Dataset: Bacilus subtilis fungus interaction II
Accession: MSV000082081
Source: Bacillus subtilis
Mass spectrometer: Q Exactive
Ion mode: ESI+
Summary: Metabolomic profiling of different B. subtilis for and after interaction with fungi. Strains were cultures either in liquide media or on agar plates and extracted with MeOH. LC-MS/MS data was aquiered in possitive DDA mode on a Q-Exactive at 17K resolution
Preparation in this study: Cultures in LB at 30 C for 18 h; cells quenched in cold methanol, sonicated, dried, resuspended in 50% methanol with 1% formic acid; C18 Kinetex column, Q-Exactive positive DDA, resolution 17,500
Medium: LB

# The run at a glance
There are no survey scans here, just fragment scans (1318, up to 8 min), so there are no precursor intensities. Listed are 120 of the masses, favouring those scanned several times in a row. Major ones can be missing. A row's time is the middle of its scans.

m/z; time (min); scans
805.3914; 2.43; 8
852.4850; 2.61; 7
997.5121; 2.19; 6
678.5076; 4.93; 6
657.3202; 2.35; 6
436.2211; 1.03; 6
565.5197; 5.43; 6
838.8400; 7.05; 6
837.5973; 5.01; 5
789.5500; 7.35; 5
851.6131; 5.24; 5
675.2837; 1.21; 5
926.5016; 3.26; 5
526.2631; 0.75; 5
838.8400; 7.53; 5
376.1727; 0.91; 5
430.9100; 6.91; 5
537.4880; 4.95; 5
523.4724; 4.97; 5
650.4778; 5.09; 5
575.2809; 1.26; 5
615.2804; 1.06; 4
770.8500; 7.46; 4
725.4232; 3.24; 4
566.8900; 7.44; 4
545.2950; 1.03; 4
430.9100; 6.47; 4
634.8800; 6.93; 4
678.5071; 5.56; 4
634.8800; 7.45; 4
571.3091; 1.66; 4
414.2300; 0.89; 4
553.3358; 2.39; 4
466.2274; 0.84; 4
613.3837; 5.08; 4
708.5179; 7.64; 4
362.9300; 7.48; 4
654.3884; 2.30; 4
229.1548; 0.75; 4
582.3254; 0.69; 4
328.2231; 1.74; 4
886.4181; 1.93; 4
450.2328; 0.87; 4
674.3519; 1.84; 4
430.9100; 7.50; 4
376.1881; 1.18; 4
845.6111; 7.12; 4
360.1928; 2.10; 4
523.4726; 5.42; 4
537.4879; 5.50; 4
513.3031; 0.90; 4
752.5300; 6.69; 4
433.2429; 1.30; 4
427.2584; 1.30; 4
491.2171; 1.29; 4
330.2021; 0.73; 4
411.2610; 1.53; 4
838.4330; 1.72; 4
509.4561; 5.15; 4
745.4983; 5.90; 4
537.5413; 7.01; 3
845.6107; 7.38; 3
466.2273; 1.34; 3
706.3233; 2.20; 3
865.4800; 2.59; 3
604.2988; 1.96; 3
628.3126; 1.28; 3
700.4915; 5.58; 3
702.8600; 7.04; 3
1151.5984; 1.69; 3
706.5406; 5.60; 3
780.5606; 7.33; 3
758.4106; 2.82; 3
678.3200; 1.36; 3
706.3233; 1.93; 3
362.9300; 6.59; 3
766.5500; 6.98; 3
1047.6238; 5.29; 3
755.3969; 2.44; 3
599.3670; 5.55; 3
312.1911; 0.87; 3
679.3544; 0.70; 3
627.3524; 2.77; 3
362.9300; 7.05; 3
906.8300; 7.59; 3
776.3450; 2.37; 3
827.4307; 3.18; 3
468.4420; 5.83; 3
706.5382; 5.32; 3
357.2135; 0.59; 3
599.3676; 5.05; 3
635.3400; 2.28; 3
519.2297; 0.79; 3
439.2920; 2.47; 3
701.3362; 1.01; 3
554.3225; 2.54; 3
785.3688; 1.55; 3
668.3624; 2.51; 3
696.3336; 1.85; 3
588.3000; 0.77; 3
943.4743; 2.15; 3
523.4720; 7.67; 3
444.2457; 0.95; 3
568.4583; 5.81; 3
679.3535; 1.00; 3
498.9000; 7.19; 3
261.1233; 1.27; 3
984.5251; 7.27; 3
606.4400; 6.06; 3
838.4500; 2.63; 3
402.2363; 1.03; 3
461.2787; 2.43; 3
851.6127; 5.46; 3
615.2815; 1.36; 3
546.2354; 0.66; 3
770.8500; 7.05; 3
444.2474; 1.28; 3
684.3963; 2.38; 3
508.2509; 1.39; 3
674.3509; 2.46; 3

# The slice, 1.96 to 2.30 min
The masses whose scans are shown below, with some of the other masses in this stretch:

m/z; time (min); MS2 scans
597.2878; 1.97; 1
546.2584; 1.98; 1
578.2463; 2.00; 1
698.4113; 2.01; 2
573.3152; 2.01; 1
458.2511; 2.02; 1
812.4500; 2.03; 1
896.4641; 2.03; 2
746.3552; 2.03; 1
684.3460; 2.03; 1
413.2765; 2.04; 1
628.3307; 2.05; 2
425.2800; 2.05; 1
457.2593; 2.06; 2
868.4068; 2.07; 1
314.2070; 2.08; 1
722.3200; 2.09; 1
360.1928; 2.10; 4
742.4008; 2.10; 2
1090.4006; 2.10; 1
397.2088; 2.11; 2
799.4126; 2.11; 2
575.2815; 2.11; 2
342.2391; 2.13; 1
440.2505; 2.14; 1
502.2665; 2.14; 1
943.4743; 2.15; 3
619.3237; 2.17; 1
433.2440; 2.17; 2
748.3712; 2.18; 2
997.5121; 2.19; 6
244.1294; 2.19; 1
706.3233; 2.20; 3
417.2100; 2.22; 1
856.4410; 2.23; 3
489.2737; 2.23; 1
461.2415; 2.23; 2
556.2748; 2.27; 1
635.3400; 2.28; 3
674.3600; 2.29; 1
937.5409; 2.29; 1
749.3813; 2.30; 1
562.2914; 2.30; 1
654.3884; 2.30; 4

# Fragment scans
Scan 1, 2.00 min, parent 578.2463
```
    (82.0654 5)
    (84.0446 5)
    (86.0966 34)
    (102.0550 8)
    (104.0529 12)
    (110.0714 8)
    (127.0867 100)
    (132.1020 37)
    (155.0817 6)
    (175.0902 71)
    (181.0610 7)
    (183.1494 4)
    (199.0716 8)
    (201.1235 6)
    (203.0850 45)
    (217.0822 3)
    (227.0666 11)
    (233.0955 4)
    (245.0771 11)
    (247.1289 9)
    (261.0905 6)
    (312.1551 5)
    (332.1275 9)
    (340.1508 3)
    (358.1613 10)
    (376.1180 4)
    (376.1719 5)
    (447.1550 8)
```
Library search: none. No formula scored well. Fragments with one fitting formula: 155.0817 C7H11N2O2+, 132.1020 C6H14NO2+, 127.0867 C6H11N2O+, 110.0714 C5H8N3+, 102.0550 C4H8NO2+, 86.0966 C5H12N+, 84.0446 C4H6NO+. Possible markers: 86.0966 (leucine or isoleucine immonium).

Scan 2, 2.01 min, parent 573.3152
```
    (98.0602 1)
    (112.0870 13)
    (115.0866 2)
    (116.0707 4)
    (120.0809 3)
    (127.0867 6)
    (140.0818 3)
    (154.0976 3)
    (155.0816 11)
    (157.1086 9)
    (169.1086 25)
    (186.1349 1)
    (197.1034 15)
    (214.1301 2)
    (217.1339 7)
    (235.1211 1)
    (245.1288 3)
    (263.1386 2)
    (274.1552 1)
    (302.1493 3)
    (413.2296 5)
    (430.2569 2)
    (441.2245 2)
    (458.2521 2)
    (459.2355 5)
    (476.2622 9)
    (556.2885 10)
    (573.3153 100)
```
Tentatively NC(N)=NCCCC(N)C(=O)NCC(=O)N1CCCC1C(=O)NC(Cc1ccccc1)C(=O)N1CCCC1C(=O)O or a related isomer (C27H40N8O6, [M+H]+). Likely class: Polypeptides.
Peak formulas, by exact mass: 98.0602 C5H8NO+; 112.0870 C5H10N3+; 115.0866 C5H11N2O+; 116.0707 C5H10NO2+; 120.0809 C8H10N+; 127.0867 C6H11N2O+; 140.0818 C6H10N3O+; 154.0976 C7H12N3O+; 155.0816 C7H11N2O2+; 157.1086 C6H13N4O+; 169.1086 C7H13N4O+; 186.1349 C7H16N5O+; 197.1034 C8H13N4O2+; 214.1301 C8H16N5O2+; 217.1339 C13H17N2O+; 245.1288 C14H17N2O2+; 263.1386 C14H19N2O3+; 274.1552 C15H20N3O2+; 302.1493 C14H18N6O2+•; 413.2296 C21H29N6O3+ (C6H12N2O3 lost); 430.2569 C21H32N7O3+ (C6H9NO3 lost); 441.2245 C22H29N6O4+ (C5H12N2O2 lost); 458.2521 C22H32N7O4+ (C5H9NO2 lost); 459.2355 C22H31N6O5+ (C5H10N2O lost); 476.2622 C22H34N7O5+ (C5H7NO lost); 556.2885 C27H38N7O6+ (NH3 lost); 573.3153 C27H41N8O6+ precursor
Ranked candidates for C27H40N8O6 [M+H]+: NC(N)=NCCCC(N)C(=O)NCC(=O)N1CCCC1C(=O)NC(Cc1ccccc1)C(=O)N1CCCC1C(=O)O (0.14); not listed (0.86)

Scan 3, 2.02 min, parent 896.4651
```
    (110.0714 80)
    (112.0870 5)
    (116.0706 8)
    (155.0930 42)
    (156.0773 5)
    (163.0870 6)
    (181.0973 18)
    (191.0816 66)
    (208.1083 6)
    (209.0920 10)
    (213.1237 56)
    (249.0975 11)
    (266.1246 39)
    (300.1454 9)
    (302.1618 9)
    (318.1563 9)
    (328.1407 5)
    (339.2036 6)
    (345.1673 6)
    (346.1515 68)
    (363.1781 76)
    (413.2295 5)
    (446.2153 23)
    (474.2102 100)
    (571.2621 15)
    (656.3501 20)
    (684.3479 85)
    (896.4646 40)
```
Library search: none. No formula scored well. Fragments with one fitting formula: 156.0773 C6H10N3O2+, 155.0930 C6H11N4O+, 116.0706 C5H10NO2+, 112.0870 C5H10N3+, 110.0714 C5H8N3+. Possible markers: 110.0714 (histidine immonium).

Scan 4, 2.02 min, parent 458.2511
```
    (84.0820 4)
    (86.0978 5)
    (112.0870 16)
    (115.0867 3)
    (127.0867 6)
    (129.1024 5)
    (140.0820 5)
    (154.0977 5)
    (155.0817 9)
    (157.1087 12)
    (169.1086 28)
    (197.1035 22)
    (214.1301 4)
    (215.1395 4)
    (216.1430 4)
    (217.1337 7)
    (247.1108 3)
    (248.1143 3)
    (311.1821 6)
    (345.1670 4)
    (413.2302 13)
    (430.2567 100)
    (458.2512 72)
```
Ion C22H32N7O4+, likely [M+H]+ of C22H31N7O4; structure open.
Peak formulas, by exact mass: 112.0870 C5H10N3+; 127.0867 C6H11N2O+; 129.1024 C6H13N2O+; 140.0820 C6H10N3O+; 154.0977 C7H12N3O+; 155.0817 C7H11N2O2+; 157.1087 C6H13N4O+; 169.1086 C7H13N4O+; 197.1035 C8H13N4O2+; 214.1301 C8H16N5O2+; 217.1337 C13H17N2O+; 311.1821 C13H23N6O3+ (C9H9NO lost); 345.1670 C16H21N6O3+ (C6H11NO lost); 413.2302 C21H29N6O3+ (CH3NO lost); 430.2567 C21H32N7O3+ (CO lost); 458.2512 C22H32N7O4+ precursor

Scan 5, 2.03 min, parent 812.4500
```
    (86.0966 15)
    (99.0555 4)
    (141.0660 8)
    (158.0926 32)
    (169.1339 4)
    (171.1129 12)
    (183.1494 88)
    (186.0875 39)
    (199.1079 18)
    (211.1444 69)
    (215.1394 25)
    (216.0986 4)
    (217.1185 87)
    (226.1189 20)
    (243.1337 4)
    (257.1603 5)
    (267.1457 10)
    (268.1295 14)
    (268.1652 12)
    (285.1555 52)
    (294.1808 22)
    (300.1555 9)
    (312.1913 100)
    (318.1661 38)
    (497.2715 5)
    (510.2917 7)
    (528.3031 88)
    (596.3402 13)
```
Ion C36H62N9O12+, likely [M+H]+ of C36H61N9O12; structure open. Likely class: Polypeptides.
Peak formulas, by exact mass: 86.0966 C5H12N+; 99.0555 C4H7N2O+; 141.0660 C6H9N2O2+; 158.0926 C6H12N3O2+; 169.1339 C9H17N2O+; 171.1129 C8H15N2O2+; 183.1494 C10H19N2O+; 186.0875 C7H12N3O3+; 199.1079 C9H15N2O3+; 211.1444 C11H19N2O2+; 215.1394 C10H19N2O3+; 217.1185 C9H17N2O4+; 226.1189 C10H16N3O3+; 257.1603 C11H21N4O3+; 267.1457 C12H19N4O3+; 268.1295 C12H18N3O4+; 268.1652 C13H22N3O3+; 294.1808 C15H24N3O3+; 300.1555 C13H22N3O5+; 312.1913 C15H26N3O4+; 318.1661 C13H24N3O6+

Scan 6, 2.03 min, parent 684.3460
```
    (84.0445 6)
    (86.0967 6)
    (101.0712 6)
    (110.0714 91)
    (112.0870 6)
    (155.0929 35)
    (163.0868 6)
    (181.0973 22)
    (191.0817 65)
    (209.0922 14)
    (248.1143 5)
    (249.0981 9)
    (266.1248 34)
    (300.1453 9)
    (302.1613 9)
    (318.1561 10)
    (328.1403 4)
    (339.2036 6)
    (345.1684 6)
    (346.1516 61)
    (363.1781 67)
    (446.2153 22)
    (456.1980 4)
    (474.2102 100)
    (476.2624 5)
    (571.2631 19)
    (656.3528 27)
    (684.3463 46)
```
Tentative composition C32H46N9O8+.
Peak formulas, by exact mass: 84.0445 C4H6NO+; 86.0967 C5H12N+; 101.0712 C4H9N2O+; 110.0714 C5H8N3+; 112.0870 C5H10N3+; 155.0929 C6H11N4O+; 163.0868 C9H11N2O+; 181.0973 C9H13N2O2+; 191.0817 C10H11N2O2+; 209.0922 C10H13N2O3+; 248.1143 C11H14N5O2+; 266.1248 C11H16N5O3+; 302.1613 C15H20N5O2+; 345.1684 C16H21N6O3+; 346.1516 C16H20N5O4+; 363.1781 C16H23N6O4+; 446.2153 C20H28N7O5+; 474.2102 C21H28N7O6+; 476.2624 C22H34N7O5+; 571.2631 C26H35N8O7+ (C6H11NO lost); 656.3528 C31H46N9O7+ (CO lost); 684.3463 C32H46N9O8+ precursor

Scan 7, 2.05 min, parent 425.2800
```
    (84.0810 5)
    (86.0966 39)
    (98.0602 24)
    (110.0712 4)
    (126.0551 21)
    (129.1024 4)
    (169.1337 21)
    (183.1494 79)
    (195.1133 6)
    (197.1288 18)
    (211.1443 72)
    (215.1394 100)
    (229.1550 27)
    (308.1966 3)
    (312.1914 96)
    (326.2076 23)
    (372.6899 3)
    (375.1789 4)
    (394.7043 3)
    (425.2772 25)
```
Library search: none. No formula scored well. Fragments with one fitting formula: 169.1337 C9H17N2O+, 126.0551 C6H8NO2+, 98.0602 C5H8NO+, 86.0966 C5H12N+. Possible markers: 86.0966 (leucine or isoleucine immonium).

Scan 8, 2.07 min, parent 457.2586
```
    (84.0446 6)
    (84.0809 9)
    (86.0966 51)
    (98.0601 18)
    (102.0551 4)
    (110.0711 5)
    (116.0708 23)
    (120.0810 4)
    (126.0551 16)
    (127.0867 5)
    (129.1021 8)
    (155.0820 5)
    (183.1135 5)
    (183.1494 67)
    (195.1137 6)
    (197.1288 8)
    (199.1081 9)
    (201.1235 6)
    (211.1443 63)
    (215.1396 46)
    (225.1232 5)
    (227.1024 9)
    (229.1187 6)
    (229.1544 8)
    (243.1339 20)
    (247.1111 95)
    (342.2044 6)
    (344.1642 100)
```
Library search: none. No formula scored well. Fragments with one fitting formula: 155.0820 C7H11N2O2+, 129.1021 C6H13N2O+, 126.0551 C6H8NO2+, 116.0708 C5H10NO2+, 98.0601 C5H8NO+, 86.0966 C5H12N+, 84.0809 C5H10N+, 84.0446 C4H6NO+. Possible markers: 86.0966 (leucine or isoleucine immonium).

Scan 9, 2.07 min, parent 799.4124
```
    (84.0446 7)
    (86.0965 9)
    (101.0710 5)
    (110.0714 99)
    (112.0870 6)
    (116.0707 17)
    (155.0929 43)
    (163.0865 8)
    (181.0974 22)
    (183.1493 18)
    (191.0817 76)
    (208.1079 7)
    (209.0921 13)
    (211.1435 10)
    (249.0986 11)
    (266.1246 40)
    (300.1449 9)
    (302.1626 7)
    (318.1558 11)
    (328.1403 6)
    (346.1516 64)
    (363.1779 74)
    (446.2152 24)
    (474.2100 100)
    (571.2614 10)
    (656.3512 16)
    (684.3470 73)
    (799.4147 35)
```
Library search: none. No formula scored well. Fragments with one fitting formula: 155.0929 C6H11N4O+, 116.0707 C5H10NO2+, 112.0870 C5H10N3+, 110.0714 C5H8N3+, 101.0710 C4H9N2O+, 86.0965 C5H12N+, 84.0446 C4H6NO+. Possible markers: 110.0714 (histidine immonium).

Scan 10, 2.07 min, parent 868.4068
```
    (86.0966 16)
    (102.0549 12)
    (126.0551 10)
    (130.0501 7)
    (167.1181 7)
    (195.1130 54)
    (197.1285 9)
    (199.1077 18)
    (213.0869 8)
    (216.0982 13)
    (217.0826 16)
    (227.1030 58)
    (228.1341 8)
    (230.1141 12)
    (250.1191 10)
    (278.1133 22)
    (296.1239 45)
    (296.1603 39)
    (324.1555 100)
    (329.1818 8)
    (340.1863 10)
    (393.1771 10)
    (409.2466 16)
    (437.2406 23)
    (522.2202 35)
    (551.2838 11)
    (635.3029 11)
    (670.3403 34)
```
Ion C37H58N9O15+, likely [M+H]+ of C37H57N9O15; structure open.
Peak formulas, by exact mass: 86.0966 C5H12N+; 102.0549 C4H8NO2+; 126.0551 C6H8NO2+; 130.0501 C5H8NO3+; 167.1181 C9H15N2O+; 195.1130 C10H15N2O2+; 197.1285 C10H17N2O2+; 199.1077 C9H15N2O3+; 213.0869 C9H13N2O4+; 216.0982 C8H14N3O4+; 227.1030 C10H15N2O4+; 228.1341 C10H18N3O3+; 230.1141 C9H16N3O4+; 250.1191 C12H16N3O3+; 278.1133 C13H16N3O4+; 296.1239 C13H18N3O5+; 296.1603 C14H22N3O4+; 324.1555 C15H22N3O5+; 340.1863 C16H26N3O5+; 409.2466 C21H29N8O+; 551.2838 C25H39N6O8+

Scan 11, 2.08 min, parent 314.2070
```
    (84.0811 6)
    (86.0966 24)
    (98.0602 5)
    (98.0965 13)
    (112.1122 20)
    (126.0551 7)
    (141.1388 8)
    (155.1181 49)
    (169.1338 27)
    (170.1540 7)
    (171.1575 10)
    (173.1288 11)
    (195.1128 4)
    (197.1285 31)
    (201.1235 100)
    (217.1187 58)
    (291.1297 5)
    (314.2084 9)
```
Ion C15H28N3O4+, likely [M+H]+ of C15H27N3O4; structure open.
Peak formulas, by exact mass: 84.0811 C5H10N+; 86.0966 C5H12N+; 98.0602 C5H8NO+; 98.0965 C6H12N+; 112.1122 C7H14N+; 126.0551 C6H8NO2+ (C9H20N2O2 lost); 141.1388 C8H17N2+ (C7H11NO4 lost); 155.1181 C8H15N2O+ (C7H13NO3 lost); 169.1338 C9H17N2O+ (C6H11NO3 lost); 170.1540 C10H20NO+ (C5H8N2O3 lost); 173.1288 C8H17N2O2+ (C7H11NO2 lost); 195.1128 C10H15N2O2+ (C5H13NO2 lost); 197.1285 C10H17N2O2+ (C5H11NO2 lost); 201.1235 C9H17N2O3+ (C6H11NO lost); 217.1187 C9H17N2O4+ (C6H11N lost); 314.2084 C15H28N3O4+ precursor
Ranked candidates for C15H27N3O4 [M+H]+: CC(C)CC(N)C(=O)N1CCC(C(=O)NC(C)C(=O)O)CC1 (0.11); not listed (0.89)

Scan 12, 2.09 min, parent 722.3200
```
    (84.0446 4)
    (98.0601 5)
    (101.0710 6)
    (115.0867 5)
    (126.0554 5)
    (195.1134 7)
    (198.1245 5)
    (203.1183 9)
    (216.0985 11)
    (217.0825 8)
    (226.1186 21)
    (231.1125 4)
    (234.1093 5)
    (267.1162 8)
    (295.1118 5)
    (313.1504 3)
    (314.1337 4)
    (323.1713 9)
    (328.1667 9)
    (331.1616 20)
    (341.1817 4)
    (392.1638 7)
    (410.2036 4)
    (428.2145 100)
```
Tentative composition C32H48N7O10S+.
Peak formulas, by exact mass: 98.0601 C5H8NO+; 101.0710 C4H9N2O+; 115.0867 C5H11N2O+; 126.0554 C6H8NO2+; 195.1134 C10H15N2O2+; 198.1245 C9H16N3O2+; 203.1183 C12H15N2O+; 216.0985 C8H14N3O4+; 217.0825 C8H13N2O5+; 226.1186 C10H16N3O3+; 231.1125 C13H15N2O2+; 267.1162 C13H19N2O2S+; 328.1667 C18H22N3O3+; 331.1616 C13H23N4O6+; 428.2145 C18H30N5O7+
Ranked candidates for C32H47N7O10S [M+H]+: CS(=O)CCC(N)C(=O)NC(Cc1ccccc1)C(=O)N1CCCC1C(=O)N1CCCC1C(=O)NC(CCC(N)=O)C(=O)NC(CO)C(=O)O (in silico) (0.10); not listed (0.90)

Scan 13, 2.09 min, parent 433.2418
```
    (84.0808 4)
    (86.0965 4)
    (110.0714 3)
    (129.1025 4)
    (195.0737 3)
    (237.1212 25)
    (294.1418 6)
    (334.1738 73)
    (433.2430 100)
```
Ion C20H34N4NaO5+, likely [M+Na]+ of C20H34N4O5; structure open.
Peak formulas, by exact mass: 84.0808 C5H10N+; 86.0965 C5H12N+; 129.1025 C6H13N2O+; 237.1212 C10H18N2NaO3+ (C10H16N2O2 lost); 334.1738 C15H25N3NaO4+ (C5H9NO lost); 433.2430 C20H34N4NaO5+ precursor

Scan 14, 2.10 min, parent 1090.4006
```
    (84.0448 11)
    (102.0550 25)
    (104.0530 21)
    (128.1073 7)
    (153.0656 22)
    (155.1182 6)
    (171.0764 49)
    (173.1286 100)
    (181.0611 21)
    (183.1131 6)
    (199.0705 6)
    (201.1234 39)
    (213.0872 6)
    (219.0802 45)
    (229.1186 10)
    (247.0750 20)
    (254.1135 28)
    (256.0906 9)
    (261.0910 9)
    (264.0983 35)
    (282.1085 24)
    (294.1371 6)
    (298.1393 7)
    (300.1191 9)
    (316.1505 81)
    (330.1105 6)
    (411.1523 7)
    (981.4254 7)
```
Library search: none. No formula scored well. Fragments with one fitting formula: 173.1286 C8H17N2O2+, 171.0764 C7H11N2O3+, 155.1182 C8H15N2O+, 153.0656 C7H9N2O2+, 128.1073 C7H14NO+, 102.0550 C4H8NO2+, 84.0448 C4H6NO+.

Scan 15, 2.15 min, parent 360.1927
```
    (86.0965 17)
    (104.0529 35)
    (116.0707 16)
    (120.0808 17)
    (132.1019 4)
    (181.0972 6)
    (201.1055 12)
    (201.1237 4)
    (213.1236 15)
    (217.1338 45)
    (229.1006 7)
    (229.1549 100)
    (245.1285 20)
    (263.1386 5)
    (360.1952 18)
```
Tentatively Phe-Pro-Pro, NC(Cc1ccccc1)C(=O)N1CCCC1C(=O)N1CCCC1C(=O)O or a related isomer (C19H25N3O4, [M+H]+). A better scan would help confirm this.
Peak formulas, by exact mass: 86.0965 C5H12N+; 116.0707 C5H10NO2+; 120.0808 C8H10N+; 181.0972 C9H13N2O2+ (C10H13NO2 lost); 201.1237 C9H17N2O3+ (C10H9NO lost); 213.1236 C10H17N2O3+ (C9H9NO lost); 217.1338 C13H17N2O+ (C6H9NO3 lost); 229.1006 C18H13+; 229.1549 C11H21N2O3+ (C8H5NO lost); 245.1285 C14H17N2O2+ (C5H9NO2 lost); 263.1386 C14H19N2O3+ (C5H7NO lost); 360.1952 C19H26N3O4+ precursor

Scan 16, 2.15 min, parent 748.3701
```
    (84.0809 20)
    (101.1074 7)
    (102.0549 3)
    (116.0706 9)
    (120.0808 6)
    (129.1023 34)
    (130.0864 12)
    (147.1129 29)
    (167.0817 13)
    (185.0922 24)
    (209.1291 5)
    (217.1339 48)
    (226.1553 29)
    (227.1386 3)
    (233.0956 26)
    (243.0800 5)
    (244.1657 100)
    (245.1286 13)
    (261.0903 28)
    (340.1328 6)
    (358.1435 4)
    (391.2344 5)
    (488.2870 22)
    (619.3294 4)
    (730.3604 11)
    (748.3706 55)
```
[M+H]+ of C35H53N7O9S; probably CSCCC(NC(=O)C(N)CCC(=O)O)C(=O)N1CCCC1C(=O)NC(Cc1ccccc1)C(=O)N1CCCC1C(=O)NC(CCCCN)C(=O)O or a near isomer. Likely class: Polypeptides.
Peak formulas, by exact mass: 84.0809 C5H10N+; 101.1074 C5H13N2+; 116.0706 C5H10NO2+; 120.0808 C8H10N+; 129.1023 C6H13N2O+; 130.0864 C6H12NO2+; 147.1129 C6H15N2O2+; 167.0817 C8H11N2O2+; 185.0922 C8H13N2O3+; 209.1291 C11H17N2O2+; 217.1339 C13H17N2O+; 226.1553 C11H20N3O2+; 244.1657 C11H22N3O3+; 245.1286 C14H17N2O2+; 261.0903 C10H17N2O4S+; 730.3604 C35H52N7O8S+ (H2O lost); 748.3706 C35H54N7O9S+ precursor

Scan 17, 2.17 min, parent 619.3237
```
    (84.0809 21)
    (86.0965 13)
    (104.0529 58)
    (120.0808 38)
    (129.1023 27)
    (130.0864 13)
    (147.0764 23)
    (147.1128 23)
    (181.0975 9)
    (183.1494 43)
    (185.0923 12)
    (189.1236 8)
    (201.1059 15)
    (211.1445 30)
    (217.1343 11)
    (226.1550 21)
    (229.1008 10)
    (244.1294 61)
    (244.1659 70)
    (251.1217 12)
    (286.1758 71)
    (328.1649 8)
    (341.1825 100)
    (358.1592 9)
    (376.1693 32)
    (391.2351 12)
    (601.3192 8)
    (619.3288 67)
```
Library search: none. No formula scored well. Fragments with one fitting formula: 147.1128 C6H15N2O2+, 147.0764 C5H11N2O3+, 130.0864 C6H12NO2+, 129.1023 C6H13N2O+, 120.0808 C8H10N+, 86.0965 C5H12N+, 84.0809 C5H10N+. Possible markers: 120.0808 (phenylalanine immonium), 84.0809 (lysine or pipecolate immonium).

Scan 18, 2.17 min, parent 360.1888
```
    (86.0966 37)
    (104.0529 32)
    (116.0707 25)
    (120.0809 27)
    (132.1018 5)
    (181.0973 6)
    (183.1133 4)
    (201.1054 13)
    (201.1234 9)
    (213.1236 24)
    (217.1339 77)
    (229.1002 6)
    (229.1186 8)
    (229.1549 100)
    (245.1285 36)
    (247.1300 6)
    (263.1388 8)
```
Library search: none. No formula scored well. Fragments with one fitting formula: 132.1018 C6H14NO2+, 120.0809 C8H10N+, 116.0707 C5H10NO2+, 86.0966 C5H12N+. Possible markers: 120.0809 (phenylalanine immonium), 86.0966 (leucine or isoleucine immonium).

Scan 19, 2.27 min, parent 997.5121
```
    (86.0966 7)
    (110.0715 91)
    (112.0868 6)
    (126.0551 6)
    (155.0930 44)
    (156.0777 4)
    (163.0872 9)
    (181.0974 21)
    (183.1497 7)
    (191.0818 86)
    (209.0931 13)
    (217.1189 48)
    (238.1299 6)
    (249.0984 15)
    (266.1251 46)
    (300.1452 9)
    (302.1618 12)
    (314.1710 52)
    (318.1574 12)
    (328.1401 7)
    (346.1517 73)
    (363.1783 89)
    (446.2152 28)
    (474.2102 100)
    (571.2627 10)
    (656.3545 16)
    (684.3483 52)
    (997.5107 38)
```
Ion C46H69N12O13+, likely [M+H]+ of C46H68N12O13; structure open.
Peak formulas, by exact mass: 86.0966 C5H12N+; 110.0715 C5H8N3+; 112.0868 C5H10N3+; 126.0551 C6H8NO2+; 155.0930 C6H11N4O+; 156.0777 C6H10N3O2+; 163.0872 C9H11N2O+; 181.0974 C9H13N2O2+; 183.1497 C10H19N2O+; 191.0818 C10H11N2O2+; 209.0931 C10H13N2O3+; 217.1189 C9H17N2O4+; 238.1299 C10H16N5O2+; 249.0984 C11H13N4O3+; 266.1251 C11H16N5O3+; 302.1618 C15H20N5O2+; 314.1710 C14H24N3O5+; 318.1574 C15H20N5O3+; 997.5107 C46H69N12O13+ precursor

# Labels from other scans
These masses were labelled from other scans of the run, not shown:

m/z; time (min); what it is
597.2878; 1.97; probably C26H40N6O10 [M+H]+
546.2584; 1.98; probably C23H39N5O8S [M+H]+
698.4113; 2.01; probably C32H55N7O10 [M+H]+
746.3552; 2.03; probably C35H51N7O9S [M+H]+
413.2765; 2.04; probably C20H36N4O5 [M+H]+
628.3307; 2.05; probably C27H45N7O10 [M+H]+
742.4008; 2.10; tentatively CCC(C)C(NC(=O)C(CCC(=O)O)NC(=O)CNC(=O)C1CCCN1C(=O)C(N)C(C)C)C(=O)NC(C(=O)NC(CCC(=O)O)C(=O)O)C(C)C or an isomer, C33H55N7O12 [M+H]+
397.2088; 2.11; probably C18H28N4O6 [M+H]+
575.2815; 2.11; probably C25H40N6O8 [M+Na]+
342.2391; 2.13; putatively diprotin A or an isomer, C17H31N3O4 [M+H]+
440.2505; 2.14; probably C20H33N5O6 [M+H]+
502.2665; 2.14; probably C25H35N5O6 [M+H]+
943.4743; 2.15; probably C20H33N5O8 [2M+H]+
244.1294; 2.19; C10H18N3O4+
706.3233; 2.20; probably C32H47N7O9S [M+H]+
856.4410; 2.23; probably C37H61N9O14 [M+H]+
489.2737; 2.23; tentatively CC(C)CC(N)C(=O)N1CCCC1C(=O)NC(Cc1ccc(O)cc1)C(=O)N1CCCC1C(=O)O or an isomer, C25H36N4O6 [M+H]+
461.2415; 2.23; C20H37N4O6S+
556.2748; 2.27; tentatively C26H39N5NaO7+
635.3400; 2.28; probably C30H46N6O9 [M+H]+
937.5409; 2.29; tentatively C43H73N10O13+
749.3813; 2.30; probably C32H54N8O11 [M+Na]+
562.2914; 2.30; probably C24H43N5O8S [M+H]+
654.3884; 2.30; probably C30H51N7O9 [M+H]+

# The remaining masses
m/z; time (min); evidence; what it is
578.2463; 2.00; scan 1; unknown
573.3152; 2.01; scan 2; tentatively NC(N)=NCCCC(N)C(=O)NCC(=O)N1CCCC1C(=O)NC(Cc1ccccc1)C(=O)N1CCCC1C(=O)O or an isomer, C27H40N8O6 [M+H]+
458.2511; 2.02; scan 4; probably C22H31N7O4 [M+H]+
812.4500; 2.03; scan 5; probably C36H61N9O12 [M+H]+
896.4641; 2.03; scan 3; unknown
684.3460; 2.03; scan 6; tentatively C32H46N9O8+
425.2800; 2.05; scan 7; unknown
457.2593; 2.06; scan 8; unknown
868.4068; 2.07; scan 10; probably C37H57N9O15 [M+H]+
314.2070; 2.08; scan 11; probably C15H27N3O4 [M+H]+
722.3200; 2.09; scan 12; tentatively C32H48N7O10S+
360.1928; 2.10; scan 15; tentatively Phe-Pro-Pro or an isomer, C19H25N3O4 [M+H]+
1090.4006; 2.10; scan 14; unknown
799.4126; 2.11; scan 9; unknown
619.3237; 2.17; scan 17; unknown
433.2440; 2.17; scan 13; probably C20H34N4O5 [M+Na]+
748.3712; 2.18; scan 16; likely CSCCC(NC(=O)C(N)CCC(=O)O)C(=O)N1CCCC1C(=O)NC(Cc1ccccc1)C(=O)N1CCCC1C(=O)NC(CCCCN)C(=O)O or an isomer, C35H53N7O9S [M+H]+
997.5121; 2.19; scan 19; probably C46H68N12O13 [M+H]+
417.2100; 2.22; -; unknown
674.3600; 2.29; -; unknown